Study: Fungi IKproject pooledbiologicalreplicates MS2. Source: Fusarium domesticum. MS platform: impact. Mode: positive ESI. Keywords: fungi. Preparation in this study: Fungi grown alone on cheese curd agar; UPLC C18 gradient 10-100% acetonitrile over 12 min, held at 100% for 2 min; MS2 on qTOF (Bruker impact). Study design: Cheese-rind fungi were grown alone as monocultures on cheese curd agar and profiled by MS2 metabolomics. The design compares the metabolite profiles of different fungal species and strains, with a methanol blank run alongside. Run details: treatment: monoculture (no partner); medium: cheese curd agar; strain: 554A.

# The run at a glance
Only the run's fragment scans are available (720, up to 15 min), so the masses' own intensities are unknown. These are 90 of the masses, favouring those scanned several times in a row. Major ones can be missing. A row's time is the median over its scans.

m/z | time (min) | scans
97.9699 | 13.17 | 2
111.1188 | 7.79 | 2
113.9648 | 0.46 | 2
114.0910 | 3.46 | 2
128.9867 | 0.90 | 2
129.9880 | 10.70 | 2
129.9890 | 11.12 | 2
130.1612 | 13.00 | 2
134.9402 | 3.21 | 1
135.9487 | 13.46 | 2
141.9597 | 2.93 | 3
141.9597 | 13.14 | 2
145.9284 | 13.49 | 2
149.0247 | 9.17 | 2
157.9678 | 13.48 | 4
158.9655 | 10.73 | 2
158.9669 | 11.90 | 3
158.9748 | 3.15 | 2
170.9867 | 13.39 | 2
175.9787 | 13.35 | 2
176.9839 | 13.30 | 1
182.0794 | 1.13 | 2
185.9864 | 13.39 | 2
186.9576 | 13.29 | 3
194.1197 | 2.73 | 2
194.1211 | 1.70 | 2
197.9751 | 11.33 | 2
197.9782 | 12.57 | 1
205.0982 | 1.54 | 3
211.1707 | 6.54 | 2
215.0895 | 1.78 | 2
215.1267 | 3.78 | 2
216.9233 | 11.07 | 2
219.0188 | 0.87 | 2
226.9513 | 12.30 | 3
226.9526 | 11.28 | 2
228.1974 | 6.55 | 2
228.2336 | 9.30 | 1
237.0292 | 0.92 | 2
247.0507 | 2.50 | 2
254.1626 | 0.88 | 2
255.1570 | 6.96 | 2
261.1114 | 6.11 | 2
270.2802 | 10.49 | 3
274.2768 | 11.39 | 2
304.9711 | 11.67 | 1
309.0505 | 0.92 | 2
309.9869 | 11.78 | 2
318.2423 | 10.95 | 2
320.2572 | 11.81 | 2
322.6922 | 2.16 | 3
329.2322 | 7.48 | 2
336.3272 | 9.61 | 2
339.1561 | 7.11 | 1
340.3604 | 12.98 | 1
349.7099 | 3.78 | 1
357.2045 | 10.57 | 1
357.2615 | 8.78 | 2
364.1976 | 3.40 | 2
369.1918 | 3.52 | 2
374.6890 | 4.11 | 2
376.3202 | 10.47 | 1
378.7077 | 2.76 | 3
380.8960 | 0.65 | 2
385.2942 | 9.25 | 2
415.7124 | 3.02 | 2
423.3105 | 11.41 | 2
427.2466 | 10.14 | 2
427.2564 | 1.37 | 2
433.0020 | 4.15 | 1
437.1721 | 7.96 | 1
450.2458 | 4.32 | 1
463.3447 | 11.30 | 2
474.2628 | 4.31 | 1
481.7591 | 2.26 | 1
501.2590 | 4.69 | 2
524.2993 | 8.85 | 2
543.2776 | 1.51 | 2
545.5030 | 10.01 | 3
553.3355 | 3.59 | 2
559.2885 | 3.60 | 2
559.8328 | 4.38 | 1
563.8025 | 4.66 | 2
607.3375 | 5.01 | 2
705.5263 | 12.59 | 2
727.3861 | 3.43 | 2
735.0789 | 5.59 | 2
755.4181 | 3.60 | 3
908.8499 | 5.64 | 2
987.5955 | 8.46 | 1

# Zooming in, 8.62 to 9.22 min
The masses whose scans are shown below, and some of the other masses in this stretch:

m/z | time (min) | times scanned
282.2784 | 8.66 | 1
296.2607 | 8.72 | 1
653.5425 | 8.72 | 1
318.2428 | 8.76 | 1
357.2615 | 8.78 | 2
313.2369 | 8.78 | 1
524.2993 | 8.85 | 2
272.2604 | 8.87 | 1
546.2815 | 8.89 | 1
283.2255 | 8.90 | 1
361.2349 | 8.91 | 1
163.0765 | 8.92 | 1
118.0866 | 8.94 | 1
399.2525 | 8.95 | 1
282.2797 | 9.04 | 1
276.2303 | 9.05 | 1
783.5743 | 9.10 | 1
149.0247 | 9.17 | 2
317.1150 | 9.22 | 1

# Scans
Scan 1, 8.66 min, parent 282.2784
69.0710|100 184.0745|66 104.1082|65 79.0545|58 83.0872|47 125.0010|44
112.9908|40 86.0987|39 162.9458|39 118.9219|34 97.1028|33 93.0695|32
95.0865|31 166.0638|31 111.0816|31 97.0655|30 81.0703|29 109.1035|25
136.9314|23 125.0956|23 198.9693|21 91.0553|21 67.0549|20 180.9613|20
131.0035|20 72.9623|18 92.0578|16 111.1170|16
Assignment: By mass alone: 111.1170 C8H15+, 111.0816 C7H11O+, 104.1082 C5H14NO+, 95.0865 C7H11+, 81.0703 C6H9+, 79.0545 C6H7+, 69.0710 C5H9+, 67.0549 C5H7+. Possible markers: 104.1082 (choline).

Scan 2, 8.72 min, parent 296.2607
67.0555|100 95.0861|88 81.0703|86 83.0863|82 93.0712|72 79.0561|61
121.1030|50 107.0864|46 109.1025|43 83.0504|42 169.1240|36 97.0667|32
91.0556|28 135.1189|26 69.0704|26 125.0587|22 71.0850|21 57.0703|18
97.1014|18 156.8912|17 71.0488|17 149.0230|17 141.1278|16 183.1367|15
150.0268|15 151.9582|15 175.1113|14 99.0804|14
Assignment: By mass alone: 169.1240 C10H17O2+, 109.1025 C8H13+, 107.0864 C8H11+, 97.1014 C7H13+, 95.0861 C7H11+, 93.0712 C7H9+, 91.0556 C7H7+, 83.0863 C6H11+, 83.0504 C5H7O+, 81.0703 C6H9+, 71.0850 C5H11+, 69.0704 C5H9+, 67.0555 C5H7+, 57.0703 C4H9+. Possible markers: 91.0556 (benzyl or tropylium). Formula candidates: C18H34NO2+, score 0.38.

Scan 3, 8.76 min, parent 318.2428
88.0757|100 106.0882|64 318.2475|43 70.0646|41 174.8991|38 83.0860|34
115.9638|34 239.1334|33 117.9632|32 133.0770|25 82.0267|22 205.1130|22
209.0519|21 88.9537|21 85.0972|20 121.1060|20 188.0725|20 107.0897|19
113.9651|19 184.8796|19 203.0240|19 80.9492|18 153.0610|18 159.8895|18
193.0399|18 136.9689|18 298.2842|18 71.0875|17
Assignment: Composition C20H32NO2+; not identified further. Some main peaks are unassigned, so the spectrum may be mixed.

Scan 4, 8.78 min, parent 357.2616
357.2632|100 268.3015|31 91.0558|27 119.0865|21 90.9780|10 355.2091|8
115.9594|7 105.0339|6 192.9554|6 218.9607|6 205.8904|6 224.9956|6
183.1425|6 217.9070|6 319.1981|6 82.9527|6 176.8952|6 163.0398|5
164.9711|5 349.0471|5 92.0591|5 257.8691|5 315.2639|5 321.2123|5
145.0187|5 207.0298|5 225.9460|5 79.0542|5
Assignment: By mass alone: 119.0865 C9H11+, 91.0558 C7H7+, 79.0542 C6H7+. Possible markers: 91.0558 (benzyl or tropylium).

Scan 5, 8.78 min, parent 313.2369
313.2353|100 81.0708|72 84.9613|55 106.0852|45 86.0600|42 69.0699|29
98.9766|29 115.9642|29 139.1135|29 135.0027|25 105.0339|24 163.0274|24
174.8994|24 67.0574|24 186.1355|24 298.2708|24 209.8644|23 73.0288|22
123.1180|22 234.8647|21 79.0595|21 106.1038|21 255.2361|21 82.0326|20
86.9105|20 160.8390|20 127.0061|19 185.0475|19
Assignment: By mass alone: 139.1135 C9H15O+, 123.1180 C9H15+, 86.0600 C4H8NO+, 81.0708 C6H9+, 73.0288 C3H5O2+, 69.0699 C5H9+.

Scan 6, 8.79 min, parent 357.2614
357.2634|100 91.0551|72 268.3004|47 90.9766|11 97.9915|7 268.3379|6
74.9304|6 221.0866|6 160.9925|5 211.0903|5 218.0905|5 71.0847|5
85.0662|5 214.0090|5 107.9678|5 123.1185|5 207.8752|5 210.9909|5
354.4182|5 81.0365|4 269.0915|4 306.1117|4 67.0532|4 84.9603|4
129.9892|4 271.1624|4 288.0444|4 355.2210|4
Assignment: By mass alone: 123.1185 C9H15+, 91.0551 C7H7+, 85.0662 C5H9O+, 71.0847 C5H11+. Possible markers: 91.0551 (benzyl or tropylium).

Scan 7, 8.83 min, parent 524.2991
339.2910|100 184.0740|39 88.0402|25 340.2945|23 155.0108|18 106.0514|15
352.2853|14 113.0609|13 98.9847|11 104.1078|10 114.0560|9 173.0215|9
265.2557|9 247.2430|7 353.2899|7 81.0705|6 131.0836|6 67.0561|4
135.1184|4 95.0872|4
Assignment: Tentatively the lipid LPS 18:1 (C24H46NO9P, [M+H]+). (p = 0.64).
Peak formulas, by exact mass:
352.2853 C21H38NO3+
339.2910 C21H39O3+
247.2430 C18H31+
184.0740 C5H15NO4P+
173.0215 C3H10O6P+
155.0108 C3H8O5P+
135.1184 C10H15+
114.0560 C5H8NO2+
113.0609 C6H9O2+
106.0514 C3H8NO3+
104.1078 C5H14NO+
98.9847 H4O4P+
88.0402 C3H6NO2+
81.0705 C6H9+

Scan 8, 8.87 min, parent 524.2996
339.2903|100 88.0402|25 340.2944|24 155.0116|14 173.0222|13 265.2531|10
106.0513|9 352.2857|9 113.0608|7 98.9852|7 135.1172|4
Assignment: Tentative: LPS 18:1 (C24H46NO9P, [M+H]+). The chain is known only by its carbons and double bonds. (lysophosphatidylserine).
Peak formulas, by exact mass:
352.2857 C21H38NO3+
339.2903 C21H39O3+
265.2531 C18H33O+
173.0222 C3H10O6P+
155.0116 C3H8O5P+
106.0513 C3H8NO3+
98.9852 H4O4P+
88.0402 C3H6NO2+

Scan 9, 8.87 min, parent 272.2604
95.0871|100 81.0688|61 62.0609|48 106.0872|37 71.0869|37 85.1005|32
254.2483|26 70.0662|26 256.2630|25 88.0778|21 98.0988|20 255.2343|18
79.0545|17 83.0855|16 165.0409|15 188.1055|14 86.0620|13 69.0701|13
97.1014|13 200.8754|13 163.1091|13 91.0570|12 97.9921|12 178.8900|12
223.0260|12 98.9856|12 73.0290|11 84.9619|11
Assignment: Best ion formula, uncertain: C16H34NO2+. (p = 0.63).
Peak formulas, by exact mass:
255.2343 C16H31O2+ (loss of NH3)
254.2483 C16H32NO+ (loss of H2O)
106.0872 C4H12NO2+
97.1014 C7H13+
95.0871 C7H11+
85.1005 C6H13+
83.0855 C6H11+
79.0545 C6H7+
73.0290 C3H5O2+
71.0869 C5H11+
70.0662 C4H8N+
69.0701 C5H9+
62.0609 C2H8NO+
Chance of each structure for C16H33NO2 [M+H]+:
0.10 Myristoyl Ethanolamide, CCCCCCCCCCCCCC(=O)NCCO
0.90 not listed

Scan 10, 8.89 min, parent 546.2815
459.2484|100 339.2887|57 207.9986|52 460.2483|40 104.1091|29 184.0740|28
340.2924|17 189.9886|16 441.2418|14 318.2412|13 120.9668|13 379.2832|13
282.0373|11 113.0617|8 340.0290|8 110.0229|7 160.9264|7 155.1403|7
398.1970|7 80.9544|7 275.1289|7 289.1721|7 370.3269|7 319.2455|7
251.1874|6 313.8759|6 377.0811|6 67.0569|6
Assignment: Appears at about the same time as scan 7, and the two masses fit one molecule, C24H46NO9P, as [M+H]+ there and [M+Na]+ here. Probably LPS 18:1, C24H46NO9P, as [M+Na]+. (p = 0.85).
Peak formulas, by exact mass:
459.2484 C21H41NaO7P+ (loss of C3H5NO2)
318.2412 C18H33NNaO2+
275.1289 C16H19O4+
251.1874 C12H27O5+
207.9986 C3H8NNaO6P+
189.9886 C3H6NNaO5P+
110.0229 C5H4NO2+

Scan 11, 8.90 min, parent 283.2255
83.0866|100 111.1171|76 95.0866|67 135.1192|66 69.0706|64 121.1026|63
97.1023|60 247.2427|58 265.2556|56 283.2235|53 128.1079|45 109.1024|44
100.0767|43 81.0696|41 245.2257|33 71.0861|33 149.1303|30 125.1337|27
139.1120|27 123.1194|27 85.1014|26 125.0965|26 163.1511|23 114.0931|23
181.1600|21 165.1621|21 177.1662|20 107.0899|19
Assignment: By mass alone: 111.1171 C8H15+, 85.1014 C6H13+, 83.0866 C6H11+, 71.0861 C5H11+, 69.0706 C5H9+.

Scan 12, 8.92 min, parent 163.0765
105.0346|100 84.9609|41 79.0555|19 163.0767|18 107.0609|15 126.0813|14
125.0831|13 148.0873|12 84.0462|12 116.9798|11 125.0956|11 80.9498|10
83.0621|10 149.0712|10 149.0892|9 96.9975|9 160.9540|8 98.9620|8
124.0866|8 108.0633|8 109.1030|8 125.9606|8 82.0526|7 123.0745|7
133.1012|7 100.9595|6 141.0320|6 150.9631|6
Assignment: By mass alone: 79.0555 C6H7+.

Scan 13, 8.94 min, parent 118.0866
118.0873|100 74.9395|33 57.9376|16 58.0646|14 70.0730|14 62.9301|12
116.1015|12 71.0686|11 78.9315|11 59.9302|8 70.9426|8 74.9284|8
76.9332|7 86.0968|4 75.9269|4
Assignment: Best ion formula, uncertain: C5H12NO2+.

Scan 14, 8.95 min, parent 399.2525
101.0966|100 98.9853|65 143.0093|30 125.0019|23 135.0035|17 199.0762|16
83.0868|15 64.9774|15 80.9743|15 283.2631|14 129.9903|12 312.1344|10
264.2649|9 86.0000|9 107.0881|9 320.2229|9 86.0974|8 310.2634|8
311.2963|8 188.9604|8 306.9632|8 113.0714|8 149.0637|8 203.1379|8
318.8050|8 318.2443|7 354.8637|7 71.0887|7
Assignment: [M+H]+ of C18H39O7P; best candidate, uncertain: Tri(butoxyethyl)phosphate, CCCCOCCOP(=O)(OCCOCCCC)OCCOCCCC. (p = 0.58). Class: Organic phosphoric acids and derivatives.
Peak formulas, by exact mass:
101.0966 C6H13O+
98.9853 H4O4P+
83.0868 C6H11+
80.9743 H2O3P+
Chance of each structure for C18H39O7P [M+H]+:
0.58 Tri(butoxyethyl)phosphate, CCCCOCCOP(=O)(OCCOCCCC)OCCOCCCC
0.42 not listed

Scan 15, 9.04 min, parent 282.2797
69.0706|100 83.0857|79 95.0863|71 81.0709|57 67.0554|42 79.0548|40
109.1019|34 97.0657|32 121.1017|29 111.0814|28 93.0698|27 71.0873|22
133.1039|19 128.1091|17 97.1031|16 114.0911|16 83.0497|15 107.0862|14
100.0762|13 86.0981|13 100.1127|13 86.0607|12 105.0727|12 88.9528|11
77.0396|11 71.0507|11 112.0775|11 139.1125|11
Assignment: Tentatively the lipid FA 18:1 amide (C18H35NO, [M+H]+). (p = 0.59).
Peak formulas, by exact mass:
139.1125 C9H15O+
121.1017 C9H13+
114.0911 C6H12NO+
111.0814 C7H11O+
109.1019 C8H13+
107.0862 C8H11+
100.1127 C6H14N+
100.0762 C5H10NO+
97.0657 C6H9O+
95.0863 C7H11+
93.0698 C7H9+
86.0607 C4H8NO+
83.0857 C6H11+
83.0497 C5H7O+
81.0709 C6H9+
79.0548 C6H7+
77.0396 C6H5+
69.0706 C5H9+
67.0554 C5H7+

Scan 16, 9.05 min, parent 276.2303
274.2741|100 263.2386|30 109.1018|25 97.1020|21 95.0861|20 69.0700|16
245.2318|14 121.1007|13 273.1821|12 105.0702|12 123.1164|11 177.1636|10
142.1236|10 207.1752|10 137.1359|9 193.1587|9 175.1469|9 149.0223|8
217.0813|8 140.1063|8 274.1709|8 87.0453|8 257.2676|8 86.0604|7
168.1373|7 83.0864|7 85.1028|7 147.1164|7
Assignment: Best ion formula, uncertain: C16H31NNaO+. Another ion of the same compound would help confirm this. Some main peaks are unassigned, so the spectrum may be mixed.

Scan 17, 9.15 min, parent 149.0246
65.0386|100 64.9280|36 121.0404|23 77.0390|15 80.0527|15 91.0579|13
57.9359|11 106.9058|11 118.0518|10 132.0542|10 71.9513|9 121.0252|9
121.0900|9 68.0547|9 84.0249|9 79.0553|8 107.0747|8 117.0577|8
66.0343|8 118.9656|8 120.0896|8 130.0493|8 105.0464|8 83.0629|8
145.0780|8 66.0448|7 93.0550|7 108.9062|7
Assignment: Best ion formula, uncertain: C8H5O3+. This scan alone may not settle the call. (p = 0.90).
Peak formulas, by exact mass:
77.0390 C6H5+ (loss of C2O3)
65.0386 C5H5+ (loss of C3O3)

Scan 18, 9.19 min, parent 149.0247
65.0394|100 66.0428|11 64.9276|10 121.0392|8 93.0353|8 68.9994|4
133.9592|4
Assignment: Best ion formula, uncertain: C8H5O3+. This scan alone may not settle the call. (p = 0.88).
Peak formulas, by exact mass:
65.0394 C5H5+ (loss of C3O3)

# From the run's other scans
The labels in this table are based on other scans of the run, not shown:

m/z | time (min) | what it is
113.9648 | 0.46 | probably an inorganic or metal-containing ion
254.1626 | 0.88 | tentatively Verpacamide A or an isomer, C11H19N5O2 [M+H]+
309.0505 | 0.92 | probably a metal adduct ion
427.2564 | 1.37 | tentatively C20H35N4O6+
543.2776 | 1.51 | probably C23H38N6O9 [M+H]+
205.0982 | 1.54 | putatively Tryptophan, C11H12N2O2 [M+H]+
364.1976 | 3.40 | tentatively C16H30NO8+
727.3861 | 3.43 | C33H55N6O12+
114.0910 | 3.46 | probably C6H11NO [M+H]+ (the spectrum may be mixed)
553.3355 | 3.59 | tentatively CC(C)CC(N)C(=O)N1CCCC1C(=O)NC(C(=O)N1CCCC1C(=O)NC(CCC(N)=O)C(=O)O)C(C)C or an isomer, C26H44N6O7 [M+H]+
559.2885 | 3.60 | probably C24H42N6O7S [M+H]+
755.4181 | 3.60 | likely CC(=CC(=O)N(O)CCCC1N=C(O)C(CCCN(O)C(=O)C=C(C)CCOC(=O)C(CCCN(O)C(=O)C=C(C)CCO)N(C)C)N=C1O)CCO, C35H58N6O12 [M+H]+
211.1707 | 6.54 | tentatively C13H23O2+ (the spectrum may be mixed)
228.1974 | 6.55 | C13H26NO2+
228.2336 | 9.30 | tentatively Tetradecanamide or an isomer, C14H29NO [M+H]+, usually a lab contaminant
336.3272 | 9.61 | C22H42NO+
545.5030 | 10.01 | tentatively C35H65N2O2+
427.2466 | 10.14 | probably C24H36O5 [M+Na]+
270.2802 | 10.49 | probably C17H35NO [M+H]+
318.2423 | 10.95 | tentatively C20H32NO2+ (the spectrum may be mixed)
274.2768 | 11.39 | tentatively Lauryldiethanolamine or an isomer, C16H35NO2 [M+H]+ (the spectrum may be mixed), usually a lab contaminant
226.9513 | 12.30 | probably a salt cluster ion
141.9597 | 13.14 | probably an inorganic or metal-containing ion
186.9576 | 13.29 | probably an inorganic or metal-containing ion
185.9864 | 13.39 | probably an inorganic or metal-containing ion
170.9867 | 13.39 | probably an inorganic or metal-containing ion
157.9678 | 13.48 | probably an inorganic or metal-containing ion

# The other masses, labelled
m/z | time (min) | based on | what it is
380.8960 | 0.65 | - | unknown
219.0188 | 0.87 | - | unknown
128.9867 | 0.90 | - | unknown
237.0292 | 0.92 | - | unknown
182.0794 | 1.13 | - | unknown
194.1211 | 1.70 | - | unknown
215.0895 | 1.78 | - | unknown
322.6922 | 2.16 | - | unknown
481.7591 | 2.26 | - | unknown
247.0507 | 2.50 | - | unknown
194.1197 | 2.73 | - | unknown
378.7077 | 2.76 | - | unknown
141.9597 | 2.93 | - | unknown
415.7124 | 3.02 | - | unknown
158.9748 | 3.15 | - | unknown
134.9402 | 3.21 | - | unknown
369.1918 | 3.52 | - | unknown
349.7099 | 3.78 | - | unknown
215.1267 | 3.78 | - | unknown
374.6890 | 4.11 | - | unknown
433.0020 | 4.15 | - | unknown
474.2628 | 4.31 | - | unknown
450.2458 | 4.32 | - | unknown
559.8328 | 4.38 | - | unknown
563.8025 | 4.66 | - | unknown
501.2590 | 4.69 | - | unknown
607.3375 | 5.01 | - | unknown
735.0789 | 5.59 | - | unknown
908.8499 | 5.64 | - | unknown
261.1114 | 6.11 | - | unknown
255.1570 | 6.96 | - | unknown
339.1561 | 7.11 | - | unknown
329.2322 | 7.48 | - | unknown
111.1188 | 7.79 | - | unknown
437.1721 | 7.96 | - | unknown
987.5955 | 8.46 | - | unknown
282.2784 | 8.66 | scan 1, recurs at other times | unknown (perhaps background, or a peak's tail)
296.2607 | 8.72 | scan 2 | unknown
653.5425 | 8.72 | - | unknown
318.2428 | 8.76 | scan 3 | probably C20H32NO2+ (the spectrum may be mixed)
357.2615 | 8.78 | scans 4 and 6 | unknown
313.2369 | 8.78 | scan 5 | unknown
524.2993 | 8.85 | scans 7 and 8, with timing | probably [M+H]+ of the molecule that gives 546.2815 (likely LPS 18:1)
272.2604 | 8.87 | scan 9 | tentatively C16H34NO2+
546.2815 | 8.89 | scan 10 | likely LPS 18:1, C24H46NO9P [M+Na]+
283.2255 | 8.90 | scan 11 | unknown
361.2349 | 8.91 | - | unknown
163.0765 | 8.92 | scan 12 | unknown
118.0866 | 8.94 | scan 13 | tentatively C5H12NO2+
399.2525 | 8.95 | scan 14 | tentatively Tri(butoxyethyl)phosphate, C18H39O7P [M+H]+, usually a lab contaminant
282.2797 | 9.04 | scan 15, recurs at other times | tentatively FA 18:1 amide, C18H35NO [M+H]+, usually a lab contaminant (perhaps background, or a peak's tail)
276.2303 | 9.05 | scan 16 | tentatively C16H31NNaO+ (the spectrum may be mixed)
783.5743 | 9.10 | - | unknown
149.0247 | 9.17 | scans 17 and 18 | tentatively C8H5O3+
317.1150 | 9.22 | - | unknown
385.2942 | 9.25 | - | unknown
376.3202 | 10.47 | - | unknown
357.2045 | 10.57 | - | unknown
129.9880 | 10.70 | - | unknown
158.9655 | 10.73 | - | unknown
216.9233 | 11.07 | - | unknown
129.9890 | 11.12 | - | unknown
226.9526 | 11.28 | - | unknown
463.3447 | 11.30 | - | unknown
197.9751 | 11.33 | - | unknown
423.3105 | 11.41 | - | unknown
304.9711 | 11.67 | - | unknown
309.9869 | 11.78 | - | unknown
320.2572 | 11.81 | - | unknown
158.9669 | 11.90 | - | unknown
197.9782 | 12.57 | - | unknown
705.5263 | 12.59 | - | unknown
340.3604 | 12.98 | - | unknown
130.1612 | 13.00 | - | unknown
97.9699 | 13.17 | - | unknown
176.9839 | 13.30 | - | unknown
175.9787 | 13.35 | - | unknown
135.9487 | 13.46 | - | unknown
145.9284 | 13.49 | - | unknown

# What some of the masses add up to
- At 8.89 min, 2 masses probably come from one molecule, likely LPS 18:1 (C24H46NO9P): 546.2815 [M+Na]+ and 524.2993 [M+H]+.